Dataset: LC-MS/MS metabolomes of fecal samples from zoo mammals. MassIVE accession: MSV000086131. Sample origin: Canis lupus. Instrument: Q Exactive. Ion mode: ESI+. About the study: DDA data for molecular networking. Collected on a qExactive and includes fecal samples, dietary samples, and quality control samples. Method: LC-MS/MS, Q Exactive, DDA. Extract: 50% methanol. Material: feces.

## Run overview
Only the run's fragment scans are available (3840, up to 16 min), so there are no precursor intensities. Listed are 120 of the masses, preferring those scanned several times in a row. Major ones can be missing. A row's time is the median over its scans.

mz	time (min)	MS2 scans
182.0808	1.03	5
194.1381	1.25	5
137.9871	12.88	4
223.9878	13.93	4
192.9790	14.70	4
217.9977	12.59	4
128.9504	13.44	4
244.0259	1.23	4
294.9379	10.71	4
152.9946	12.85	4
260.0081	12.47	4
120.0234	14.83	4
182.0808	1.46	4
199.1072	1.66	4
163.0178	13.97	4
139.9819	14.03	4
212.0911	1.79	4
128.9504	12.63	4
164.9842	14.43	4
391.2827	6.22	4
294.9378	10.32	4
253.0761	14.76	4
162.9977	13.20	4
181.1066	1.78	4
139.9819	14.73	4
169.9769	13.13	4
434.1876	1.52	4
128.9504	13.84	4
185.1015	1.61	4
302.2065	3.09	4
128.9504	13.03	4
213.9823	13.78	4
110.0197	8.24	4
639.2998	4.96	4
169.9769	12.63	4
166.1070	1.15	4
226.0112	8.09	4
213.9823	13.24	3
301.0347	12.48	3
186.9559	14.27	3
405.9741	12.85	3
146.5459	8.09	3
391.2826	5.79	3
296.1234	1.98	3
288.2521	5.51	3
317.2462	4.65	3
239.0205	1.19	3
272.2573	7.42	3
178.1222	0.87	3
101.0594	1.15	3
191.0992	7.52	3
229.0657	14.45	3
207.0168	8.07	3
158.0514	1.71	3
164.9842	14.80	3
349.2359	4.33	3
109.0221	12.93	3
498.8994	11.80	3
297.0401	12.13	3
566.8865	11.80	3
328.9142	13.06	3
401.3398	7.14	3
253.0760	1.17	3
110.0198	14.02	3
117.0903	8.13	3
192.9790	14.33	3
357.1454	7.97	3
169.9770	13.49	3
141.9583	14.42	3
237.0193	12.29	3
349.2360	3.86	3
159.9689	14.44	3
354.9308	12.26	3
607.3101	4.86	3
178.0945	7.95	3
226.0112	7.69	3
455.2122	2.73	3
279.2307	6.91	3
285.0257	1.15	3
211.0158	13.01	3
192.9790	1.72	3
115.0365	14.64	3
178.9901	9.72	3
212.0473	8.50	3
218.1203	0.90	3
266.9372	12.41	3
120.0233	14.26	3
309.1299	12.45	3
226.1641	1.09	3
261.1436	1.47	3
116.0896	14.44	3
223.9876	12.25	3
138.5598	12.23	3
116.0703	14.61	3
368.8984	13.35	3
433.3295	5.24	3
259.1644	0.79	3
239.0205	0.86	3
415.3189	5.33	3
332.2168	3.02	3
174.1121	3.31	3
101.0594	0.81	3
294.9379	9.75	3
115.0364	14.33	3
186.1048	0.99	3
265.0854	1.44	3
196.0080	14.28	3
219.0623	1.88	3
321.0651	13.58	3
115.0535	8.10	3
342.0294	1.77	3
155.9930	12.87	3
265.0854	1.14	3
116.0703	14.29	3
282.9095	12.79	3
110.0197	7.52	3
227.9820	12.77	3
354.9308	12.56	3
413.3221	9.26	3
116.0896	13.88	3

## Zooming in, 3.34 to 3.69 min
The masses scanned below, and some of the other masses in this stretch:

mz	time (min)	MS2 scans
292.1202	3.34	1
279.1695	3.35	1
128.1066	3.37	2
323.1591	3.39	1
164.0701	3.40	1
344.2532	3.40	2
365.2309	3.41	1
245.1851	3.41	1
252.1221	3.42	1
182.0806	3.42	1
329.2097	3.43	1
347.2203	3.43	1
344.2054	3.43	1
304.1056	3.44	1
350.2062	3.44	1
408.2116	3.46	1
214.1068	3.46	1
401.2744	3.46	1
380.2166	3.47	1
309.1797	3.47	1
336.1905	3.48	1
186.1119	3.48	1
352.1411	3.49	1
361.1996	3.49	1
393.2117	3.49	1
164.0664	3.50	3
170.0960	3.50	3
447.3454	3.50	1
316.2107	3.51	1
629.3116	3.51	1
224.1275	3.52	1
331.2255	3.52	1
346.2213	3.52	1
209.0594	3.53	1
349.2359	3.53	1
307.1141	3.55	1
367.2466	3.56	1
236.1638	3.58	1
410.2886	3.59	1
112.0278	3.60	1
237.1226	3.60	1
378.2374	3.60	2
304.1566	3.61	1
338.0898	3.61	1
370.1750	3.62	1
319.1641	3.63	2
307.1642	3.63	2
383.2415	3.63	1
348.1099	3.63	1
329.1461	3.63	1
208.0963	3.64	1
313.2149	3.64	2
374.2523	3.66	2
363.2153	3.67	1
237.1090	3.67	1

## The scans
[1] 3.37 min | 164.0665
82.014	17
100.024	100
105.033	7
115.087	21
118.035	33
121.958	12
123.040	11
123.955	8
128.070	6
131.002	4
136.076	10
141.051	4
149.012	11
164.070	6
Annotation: Low-mass fragments fit 128.070 C6H10NO2+. Formula: undetermined. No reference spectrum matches.

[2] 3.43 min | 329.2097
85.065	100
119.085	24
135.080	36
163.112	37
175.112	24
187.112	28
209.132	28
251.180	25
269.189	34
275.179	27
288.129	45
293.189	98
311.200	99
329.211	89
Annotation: Losses from the precursor: H2O to 311.200, 2 H2O to 293.189, 3 H2O to 275.179, C2H4O2 to 269.189. Low-mass fragments fit 163.112 C11H15O+, 135.080 C9H11O+, 119.085 C9H11+, 85.065 C5H9O+. Formula: undetermined. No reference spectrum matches.

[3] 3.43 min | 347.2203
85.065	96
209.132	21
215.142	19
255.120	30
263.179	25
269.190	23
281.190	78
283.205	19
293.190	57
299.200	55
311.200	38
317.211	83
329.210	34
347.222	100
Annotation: Best formula C21H30O4 as [M+H]+; not identified further.
Peak assignments: 347.222 C21H31O4+ (precursor) | 329.210 C21H29O3+ (loss of H2O) | 317.211 C20H29O3+ (loss of CH2O) | 311.200 C21H27O2+ (loss of 2 H2O) | 299.200 C20H27O2+ (loss of CH4O2) | 293.190 C21H25O+ (loss of 3 H2O) | 283.205 C20H27O+ (loss of CH2O2 + H2O) | 281.190 C20H25O+ | 269.190 C19H25O+ (loss of C2H6O3) | 263.179 C20H23+ | 215.142 C15H19O+ | 85.065 C5H9O+

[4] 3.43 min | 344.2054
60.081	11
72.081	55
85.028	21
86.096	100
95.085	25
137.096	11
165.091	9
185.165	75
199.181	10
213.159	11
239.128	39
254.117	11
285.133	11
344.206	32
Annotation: Tentatively the lipid CAR 10:2;O2 (C17H29NO6, [M+H]+).
Peak assignments: 344.206 C17H30NO6+ (precursor) | 285.133 C14H21O6+ (loss of C3H9N) | 239.128 C13H19O4+ | 165.091 C10H13O2+ | 137.096 C9H13O+ | 95.085 C7H11+ | 86.096 C5H12N+ | 85.028 C4H5O2+ | 72.081 C4H10N+ | 60.081 C3H10N+

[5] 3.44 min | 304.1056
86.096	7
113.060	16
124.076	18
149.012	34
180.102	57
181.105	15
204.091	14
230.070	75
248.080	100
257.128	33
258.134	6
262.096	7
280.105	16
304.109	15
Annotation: Low-mass fragments fit 124.076 C7H10NO+, 113.060 C6H9O2+, 86.096 C5H12N+. Formula: undetermined. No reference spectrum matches.

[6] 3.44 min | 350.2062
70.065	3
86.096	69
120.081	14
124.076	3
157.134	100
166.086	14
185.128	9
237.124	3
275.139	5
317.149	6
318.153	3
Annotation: Tentatively Ala-Leu-Phe, CC(C)CC(NC(=O)C(C)N)C(=O)NC(Cc1ccccc1)C(=O)O or a related isomer (C18H27N3O4, [M+H]+).
Candidates for C18H27N3O4 [M+H]+, with the chance of each: Ala-Leu-Phe, CC(C)CC(NC(=O)C(C)N)C(=O)NC(Cc1ccccc1)C(=O)O: 0.40 | Ala-Ile-Phe, CCC(C)C(NC(=O)C(C)N)C(=O)NC(Cc1ccccc1)C(=O)O: 0.04 | Ala-Phe-Leu, CC(C)CC(NC(=O)C(Cc1ccccc1)NC(=O)C(C)N)C(=O)O: 0.03 | not listed: 0.53
Peak assignments: 275.139 C15H19N2O3+ (loss of C3H9NO) | 185.128 C9H17N2O2+ | 166.086 C9H12NO2+ | 157.134 C8H17N2O+ | 120.081 C8H10N+ | 86.096 C5H12N+

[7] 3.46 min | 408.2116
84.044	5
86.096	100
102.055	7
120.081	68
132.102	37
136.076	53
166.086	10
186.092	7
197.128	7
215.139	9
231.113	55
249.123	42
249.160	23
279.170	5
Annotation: Ion C20H30N3O6+, likely [M+H]+ of C20H29N3O6; structure open. Likely class: Polypeptides.
Candidates for C20H29N3O6 [M+H]+, with the chance of each: Glu-Phe-Ile, CCC(C)C(NC(=O)C(Cc1ccccc1)NC(=O)C(N)CCC(=O)O)C(=O)O: 0.10 | Glu-Ile-Phe, CCC(C)C(NC(=O)C(N)CCC(=O)O)C(=O)NC(Cc1ccccc1)C(=O)O: 0.07 | not listed: 0.83
Peak assignments: 279.170 C15H23N2O3+ | 249.160 C14H21N2O2+ | 249.123 C13H17N2O3+ | 231.113 C13H15N2O2+ | 215.139 C10H19N2O3+ | 197.128 C10H17N2O2+ | 186.092 C12H12NO+ | 166.086 C9H12NO2+ | 136.076 C8H10NO+ | 132.102 C6H14NO2+ | 120.081 C8H10N+ | 102.055 C4H8NO2+ | 86.096 C5H12N+ | 84.044 C4H6NO+

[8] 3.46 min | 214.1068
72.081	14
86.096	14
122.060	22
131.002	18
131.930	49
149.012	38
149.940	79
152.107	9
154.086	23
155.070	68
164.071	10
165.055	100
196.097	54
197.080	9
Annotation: Ion formula C10H16NO4+; adduct and structure open.
Candidates for C10H12O4 [M+NH4]+, with the chance of each: Methyl beta-orcinolcarboxylate, COC(=O)c1c(C)cc(O)c(C)c1O: 0.28 | Sparassol, COC(=O)c1c(C)cc(OC)cc1O: 0.03 | not listed: 0.69
Peak assignments: 197.080 C10H13O4+ (loss of NH3) | 196.097 C10H14NO3+ (loss of H2O) | 165.055 C9H9O3+ | 164.071 C9H10NO2+ | 155.070 C8H11O3+ (loss of C2H5NO) | 154.086 C8H12NO2+ (loss of C2H4O2) | 152.107 C9H14NO+ (loss of CH2O3) | 122.060 C7H8NO+ (loss of C3H8O3) | 86.096 C5H12N+ | 72.081 C4H10N+

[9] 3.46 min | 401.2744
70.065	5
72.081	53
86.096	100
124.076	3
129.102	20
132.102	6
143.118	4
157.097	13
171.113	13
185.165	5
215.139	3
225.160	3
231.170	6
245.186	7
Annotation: Ion C19H37N4O5+, likely [M+H]+ of C19H36N4O5; structure open. Likely class: Polypeptides.
Peak assignments: 245.186 C12H25N2O3+ | 231.170 C11H23N2O3+ | 185.165 C10H21N2O+ | 171.113 C8H15N2O2+ | 157.097 C7H13N2O2+ | 132.102 C6H14NO2+ | 129.102 C6H13N2O+ | 86.096 C5H12N+ | 72.081 C4H10N+ | 70.065 C4H8N+

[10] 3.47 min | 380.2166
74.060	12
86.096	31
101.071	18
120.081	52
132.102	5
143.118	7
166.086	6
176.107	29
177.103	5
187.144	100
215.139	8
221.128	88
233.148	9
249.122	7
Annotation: Ion C19H30N3O5+, likely [M+H]+ of C19H29N3O5; structure open.
Candidates for C19H29N3O5 [M+H]+, with the chance of each: Thr-Phe-Ile, CCC(C)C(NC(=O)C(Cc1ccccc1)NC(=O)C(N)C(C)O)C(=O)O: 0.16 | Thr-Phe-Leu, CC(C)CC(NC(=O)C(Cc1ccccc1)NC(=O)C(N)C(C)O)C(=O)O: 0.05 | not listed: 0.79
Peak assignments: 249.122 C13H17N2O3+ | 221.128 C12H17N2O2+ | 215.139 C10H19N2O3+ | 187.144 C9H19N2O2+ | 177.103 C10H13N2O+ | 176.107 C11H14NO+ | 166.086 C9H12NO2+ | 143.118 C7H15N2O+ | 132.102 C6H14NO2+ | 120.081 C8H10N+ | 101.071 C4H9N2O+ | 86.096 C5H12N+ | 74.060 C3H8NO+

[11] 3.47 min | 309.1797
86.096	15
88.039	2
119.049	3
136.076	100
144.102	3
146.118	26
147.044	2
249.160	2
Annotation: Level 3: related to the [M+H]+ ion of H-Tyr-Leu-OH, CC(C)CC(NC(=O)C(N)Cc1ccc(O)cc1)C(=O)O, with +CH2 (+14.0157 Da). 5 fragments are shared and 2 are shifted. That gives C16H24N2O4 ([M+H]+). Reads as one more CH2 (methylated form or homolog). Treat the relationship as a lead only.
Peak assignments: 249.160 C14H21N2O2+ (loss of C2H4O2) | 147.044 C9H7O2+ | 146.118 C7H16NO2+ | 144.102 C7H14NO2+ | 136.076 C8H10NO+ | 119.049 C8H7O+ | 86.096 C5H12N+

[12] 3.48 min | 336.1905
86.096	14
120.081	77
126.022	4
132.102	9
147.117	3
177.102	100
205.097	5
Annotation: Ion C17H26N3O4+, likely [M+H]+ of C17H25N3O4; structure open.
Candidates for C17H25N3O4 [M+H]+, with the chance of each: Gly-Phe-Leu, CC(C)CC(NC(=O)C(Cc1ccccc1)NC(=O)CN)C(=O)O: 0.20 | Gly-Phe-Ile, CCC(C)C(NC(=O)C(Cc1ccccc1)NC(=O)CN)C(=O)O: 0.06 | Phe-Gly-Leu, CC(C)CC(NC(=O)CNC(=O)C(N)Cc1ccccc1)C(=O)O: 0.03 | not listed: 0.71
Peak assignments: 205.097 C11H13N2O2+ | 177.102 C10H13N2O+ | 132.102 C6H14NO2+ | 120.081 C8H10N+ | 86.096 C5H12N+

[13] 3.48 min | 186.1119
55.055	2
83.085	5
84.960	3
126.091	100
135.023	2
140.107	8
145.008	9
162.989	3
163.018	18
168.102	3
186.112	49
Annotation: Ion C9H16NO3+, likely [M+H]+ of C9H15NO3; structure open.
Peak assignments: 186.112 C9H16NO3+ (precursor) | 140.107 C8H14NO+ (loss of CH2O2) | 126.091 C7H12NO+ (loss of C2H4O2) | 83.085 C6H11+

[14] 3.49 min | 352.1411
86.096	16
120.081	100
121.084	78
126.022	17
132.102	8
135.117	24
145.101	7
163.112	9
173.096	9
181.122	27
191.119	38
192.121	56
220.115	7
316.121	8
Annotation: Low-mass fragments fit 163.112 C11H15O+, 145.101 C11H13+, 135.117 C10H15+, 132.102 C6H14NO2+, 120.081 C8H10N+, 86.096 C5H12N+. Often a marker: 120.081 (phenylalanine immonium), 86.096 (leucine or isoleucine immonium); isomers are possible. Formula: undetermined. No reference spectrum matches.

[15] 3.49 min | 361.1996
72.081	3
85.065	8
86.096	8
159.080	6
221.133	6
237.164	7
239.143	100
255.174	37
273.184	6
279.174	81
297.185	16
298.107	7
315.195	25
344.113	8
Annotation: Ion C21H29O5+, likely [M+H]+ of C21H28O5; structure open. Likely class: Steroids and steroid derivatives.
Candidates for C21H28O5 [M+H]+, with the chance of each: CC(=O)C1CCC2C3CCC4=CC(=O)CCC4(C(=O)O)C3C(O)CC12C (in silico): 0.06 | CC(=O)C1CCC2C3CCC4=CC(=O)CCC4(C)C3C(O)CC12C(=O)O: 0.06 | CC(=O)C1CCC2C3=CC(=O)C4CC(O)CCC4(C(=O)O)C3CCC12C (in silico): 0.03 | not listed: 0.85
Peak assignments: 315.195 C20H27O3+ (loss of CH2O2) | 297.185 C20H25O2+ (loss of CH2O2 + H2O) | 279.174 C20H23O+ | 273.184 C18H25O2+ (loss of C3H4O3) | 255.174 C18H23O+ | 239.143 C17H19O+ | 237.164 C18H21+ | 159.080 C11H11O+ | 85.065 C5H9O+

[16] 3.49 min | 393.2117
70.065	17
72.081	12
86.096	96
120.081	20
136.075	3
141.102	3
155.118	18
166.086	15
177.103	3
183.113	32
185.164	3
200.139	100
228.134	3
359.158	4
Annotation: Tentatively Asn-Ile-Phe, CCC(C)C(NC(=O)C(N)CC(N)=O)C(=O)NC(Cc1ccccc1)C(=O)O or a related isomer (C19H28N4O5, [M+H]+). Likely class: Polypeptides.
Candidates for C19H28N4O5 [M+H]+, with the chance of each: Asn-Ile-Phe, CCC(C)C(NC(=O)C(N)CC(N)=O)C(=O)NC(Cc1ccccc1)C(=O)O: 0.09 | Asn-Leu-Phe, CC(C)CC(NC(=O)C(N)CC(N)=O)C(=O)NC(Cc1ccccc1)C(=O)O: 0.08 | not listed: 0.83
Peak assignments: 200.139 C9H18N3O2+ | 183.113 C9H15N2O2+ | 166.086 C9H12NO2+ | 155.118 C8H15N2O+ | 120.081 C8H10N+ | 86.096 C5H12N+ | 72.081 C4H10N+ | 70.065 C4H8N+

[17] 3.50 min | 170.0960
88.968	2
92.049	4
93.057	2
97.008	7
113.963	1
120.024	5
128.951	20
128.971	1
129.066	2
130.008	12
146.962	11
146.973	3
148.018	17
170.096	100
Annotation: Best ion formula, uncertain: C12H12N+.

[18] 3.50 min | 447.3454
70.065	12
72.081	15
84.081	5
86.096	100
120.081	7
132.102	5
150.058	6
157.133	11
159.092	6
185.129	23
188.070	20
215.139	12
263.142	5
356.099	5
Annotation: Low-mass fragments fit 159.092 C10H11N2+, 157.133 C8H17N2O+, 132.102 C6H14NO2+, 120.081 C8H10N+, 86.096 C5H12N+, 84.081 C5H10N+, 72.081 C4H10N+, 70.065 C4H8N+. Often a marker: 86.096 (leucine or isoleucine immonium); isomers are possible. Formula: undetermined. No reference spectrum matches.

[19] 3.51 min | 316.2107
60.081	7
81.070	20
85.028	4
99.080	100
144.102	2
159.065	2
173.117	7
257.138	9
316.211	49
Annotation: Ion formula C16H30NO5+; adduct and structure open.
Peak assignments: 316.211 C16H30NO5+ (precursor) | 257.138 C13H21O5+ (loss of C3H9N) | 173.117 C9H17O3+ | 99.080 C6H11O+ | 81.070 C6H9+ | 60.081 C3H10N+

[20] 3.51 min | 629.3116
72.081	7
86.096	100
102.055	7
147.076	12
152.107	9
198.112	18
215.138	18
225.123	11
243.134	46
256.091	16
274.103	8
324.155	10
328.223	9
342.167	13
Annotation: Ion C27H45N6O11+, likely [M+H]+ of C27H44N6O11; structure open.
Peak assignments: 342.167 C17H26O7+• | 328.223 C16H30N3O4+ | 324.155 C15H22N3O5+ | 274.103 C10H16N3O6+ | 256.091 C8H12N6O4+• | 243.134 C11H19N2O4+ | 225.123 C11H17N2O3+ | 215.138 C10H19N2O3+ | 198.112 C10H16NO3+ | 152.107 C9H14NO+ | 147.076 C5H11N2O3+ | 102.055 C4H8NO2+ | 86.096 C5H12N+ | 72.081 C4H10N+

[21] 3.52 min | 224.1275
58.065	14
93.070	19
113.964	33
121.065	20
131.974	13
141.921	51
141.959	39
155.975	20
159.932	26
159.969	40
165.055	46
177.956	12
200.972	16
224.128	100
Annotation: Ion formula C12H18NO3+; adduct and structure open. A better scan would help confirm this. Some main peaks are unassigned, so the spectrum may be mixed.

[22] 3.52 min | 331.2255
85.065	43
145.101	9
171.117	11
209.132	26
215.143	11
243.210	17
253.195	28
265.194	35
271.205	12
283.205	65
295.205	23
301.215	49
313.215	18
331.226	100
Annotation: Ion formula C21H31O3+; adduct and structure open.
Peak assignments: 331.226 C21H31O3+ (precursor) | 313.215 C21H29O2+ (loss of H2O) | 301.215 C20H29O2+ (loss of CH2O) | 295.205 C21H27O+ (loss of 2 H2O) | 283.205 C20H27O+ (loss of CH4O2) | 271.205 C19H27O+ (loss of C2H4O2) | 265.194 C20H25+ | 253.195 C19H25+ (loss of C2H6O3) | 243.210 C18H27+ (loss of C3H4O3) | 215.143 C15H19O+ | 171.117 C13H15+ | 145.101 C11H13+ | 85.065 C5H9O+

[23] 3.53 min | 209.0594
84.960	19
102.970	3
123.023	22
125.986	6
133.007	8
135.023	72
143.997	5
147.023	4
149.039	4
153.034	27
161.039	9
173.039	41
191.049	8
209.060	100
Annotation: Formula only (level 4): ion C14H9O2+; adduct uncertain.

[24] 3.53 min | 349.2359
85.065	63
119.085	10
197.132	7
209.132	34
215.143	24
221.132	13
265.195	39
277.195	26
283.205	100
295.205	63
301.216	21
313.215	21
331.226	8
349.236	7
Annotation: Ion formula C21H33O4+; adduct and structure open.
Peak assignments: 349.236 C21H33O4+ (precursor) | 331.226 C21H31O3+ (loss of H2O) | 313.215 C21H29O2+ (loss of 2 H2O) | 301.216 C20H29O2+ (loss of CH4O2) | 295.205 C21H27O+ (loss of 3 H2O) | 283.205 C20H27O+ | 277.195 C21H25+ | 265.195 C20H25+ | 215.143 C15H19O+ | 119.085 C9H11+ | 85.065 C5H9O+

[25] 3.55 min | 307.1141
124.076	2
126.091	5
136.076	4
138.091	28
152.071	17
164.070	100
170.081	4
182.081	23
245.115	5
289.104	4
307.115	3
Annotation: Best ion formula, uncertain: C14H20NaO6+. This ion alone may not settle the call. Some main peaks are unassigned, so the spectrum may be mixed.

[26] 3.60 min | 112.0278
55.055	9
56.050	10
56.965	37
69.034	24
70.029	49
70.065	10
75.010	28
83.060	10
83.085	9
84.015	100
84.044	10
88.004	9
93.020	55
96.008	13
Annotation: Low-mass fragments fit 96.008 C4H2NO2+, 70.029 C3H4NO+. Formula: undetermined. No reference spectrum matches.

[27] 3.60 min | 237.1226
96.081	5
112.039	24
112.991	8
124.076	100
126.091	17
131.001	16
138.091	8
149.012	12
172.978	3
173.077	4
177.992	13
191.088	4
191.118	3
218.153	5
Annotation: Ion formula C12H17N2O3+; adduct and structure open.
Peak assignments: 138.091 C8H12NO+ (loss of C4H5NO2) | 126.091 C7H12NO+ | 124.076 C7H10NO+ | 112.039 C5H6NO2+ | 96.081 C6H10N+

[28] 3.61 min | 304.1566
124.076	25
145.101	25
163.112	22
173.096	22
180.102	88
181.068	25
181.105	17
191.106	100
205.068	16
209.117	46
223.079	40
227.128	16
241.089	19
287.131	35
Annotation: Ion formula C14H26NO4S+; adduct and structure open.
Peak assignments: 287.131 C14H23O4S+ (loss of NH3) | 241.089 C12H17O3S+ | 227.128 C12H19O4+ (loss of C2H7NS) | 223.079 C12H15O2S+ | 209.117 C12H17O3+ | 205.068 C12H13OS+ | 191.106 C12H15O2+ | 180.102 C10H14NO2+ | 173.096 C12H13O+ | 163.112 C11H15O+ | 145.101 C11H13+

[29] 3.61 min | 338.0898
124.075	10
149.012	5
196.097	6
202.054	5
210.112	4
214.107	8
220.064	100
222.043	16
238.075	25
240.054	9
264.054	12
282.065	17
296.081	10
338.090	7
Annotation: Losses from the precursor: C2H2O to 296.081. Low-mass fragments fit 124.075 C7H10NO+. Ranked ion formulas (unconfirmed): C12H20NO8S+, score 0.15. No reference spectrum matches.

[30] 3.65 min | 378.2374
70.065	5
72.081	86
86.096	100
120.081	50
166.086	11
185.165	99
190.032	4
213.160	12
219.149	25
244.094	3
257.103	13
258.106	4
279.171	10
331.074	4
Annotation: Ion C20H32N3O4+, likely [M+H]+ of C20H31N3O4; structure open. Likely class: Polypeptides.
Candidates for C20H31N3O4 [M+H]+, with the chance of each: Val-Leu-Phe, CC(C)CC(NC(=O)C(N)C(C)C)C(=O)NC(Cc1ccccc1)C(=O)O: 0.19 | Val-Ile-Phe, CCC(C)C(NC(=O)C(N)C(C)C)C(=O)NC(Cc1ccccc1)C(=O)O: 0.08 | not listed: 0.73
Peak assignments: 279.171 C15H23N2O3+ (loss of C5H9NO) | 219.149 C13H19N2O+ | 213.160 C11H21N2O2+ | 185.165 C10H21N2O+ | 166.086 C9H12NO2+ | 120.081 C8H10N+ | 86.096 C5H12N+ | 72.081 C4H10N+ | 70.065 C4H8N+

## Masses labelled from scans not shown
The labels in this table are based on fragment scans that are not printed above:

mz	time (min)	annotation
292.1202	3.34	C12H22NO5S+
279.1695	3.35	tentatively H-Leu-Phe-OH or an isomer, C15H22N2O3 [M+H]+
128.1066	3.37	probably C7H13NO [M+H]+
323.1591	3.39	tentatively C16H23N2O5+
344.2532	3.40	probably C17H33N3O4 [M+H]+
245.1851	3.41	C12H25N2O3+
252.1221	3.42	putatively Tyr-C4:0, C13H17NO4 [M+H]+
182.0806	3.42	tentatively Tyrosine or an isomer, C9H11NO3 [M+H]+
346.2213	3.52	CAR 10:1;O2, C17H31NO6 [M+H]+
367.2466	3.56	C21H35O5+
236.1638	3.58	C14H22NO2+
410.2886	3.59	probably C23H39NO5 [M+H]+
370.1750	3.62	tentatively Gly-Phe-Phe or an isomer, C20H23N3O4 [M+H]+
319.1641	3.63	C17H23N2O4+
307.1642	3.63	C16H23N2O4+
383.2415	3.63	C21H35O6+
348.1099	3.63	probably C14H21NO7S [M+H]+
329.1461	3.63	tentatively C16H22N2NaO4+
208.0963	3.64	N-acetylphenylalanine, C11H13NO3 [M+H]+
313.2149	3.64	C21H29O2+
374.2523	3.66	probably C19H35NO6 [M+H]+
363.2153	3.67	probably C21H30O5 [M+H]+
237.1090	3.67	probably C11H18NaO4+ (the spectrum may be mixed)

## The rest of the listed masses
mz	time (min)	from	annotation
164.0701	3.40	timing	probably [M+H-H2O]+ of the molecule that gives 182.0806 (tentatively Tyrosine or an isomer)
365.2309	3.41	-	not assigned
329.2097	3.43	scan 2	not assigned
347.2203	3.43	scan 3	probably C21H30O4 [M+H]+
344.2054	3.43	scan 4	tentatively CAR 10:2;O2, C17H29NO6 [M+H]+
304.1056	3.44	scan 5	not assigned
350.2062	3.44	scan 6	tentatively Ala-Leu-Phe or an isomer, C18H27N3O4 [M+H]+
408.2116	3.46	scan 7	probably C20H29N3O6 [M+H]+
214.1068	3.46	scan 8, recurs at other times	C10H16NO4+ (perhaps background, or a peak's tail)
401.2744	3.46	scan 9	probably C19H36N4O5 [M+H]+
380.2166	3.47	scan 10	probably C19H29N3O5 [M+H]+
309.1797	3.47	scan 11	probably C16H24N2O4 [M+H]+
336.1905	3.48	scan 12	probably C17H25N3O4 [M+H]+
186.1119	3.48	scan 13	probably C9H15NO3 [M+H]+
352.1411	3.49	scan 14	not assigned
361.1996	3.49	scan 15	probably C21H28O5 [M+H]+
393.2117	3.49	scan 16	tentatively Asn-Ile-Phe or an isomer, C19H28N4O5 [M+H]+
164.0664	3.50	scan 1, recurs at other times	not assigned (perhaps background, or a peak's tail)
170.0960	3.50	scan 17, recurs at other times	tentatively C12H12N+ (perhaps background, or a peak's tail)
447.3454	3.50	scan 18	not assigned
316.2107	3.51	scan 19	C16H30NO5+
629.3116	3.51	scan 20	probably C27H44N6O11 [M+H]+
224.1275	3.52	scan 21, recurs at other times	probably C12H18NO3+ (the spectrum may be mixed) (perhaps background, or a peak's tail)
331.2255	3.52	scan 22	C21H31O3+
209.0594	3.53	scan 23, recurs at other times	C14H9O2+ (perhaps background, or a peak's tail)
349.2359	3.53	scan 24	C21H33O4+
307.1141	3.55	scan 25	tentatively C14H20NaO6+ (the spectrum may be mixed)
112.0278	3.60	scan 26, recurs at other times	not assigned (perhaps background, or a peak's tail)
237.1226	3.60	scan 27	C12H17N2O3+
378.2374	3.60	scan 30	probably C20H31N3O4 [M+H]+
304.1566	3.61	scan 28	C14H26NO4S+
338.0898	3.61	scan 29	not assigned

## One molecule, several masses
- At 3.42 min, 2 masses probably come from one molecule, tentatively Tyrosine or an isomer (C9H11NO3): 182.0806 [M+H]+ and 164.0701 [M+H-H2O]+.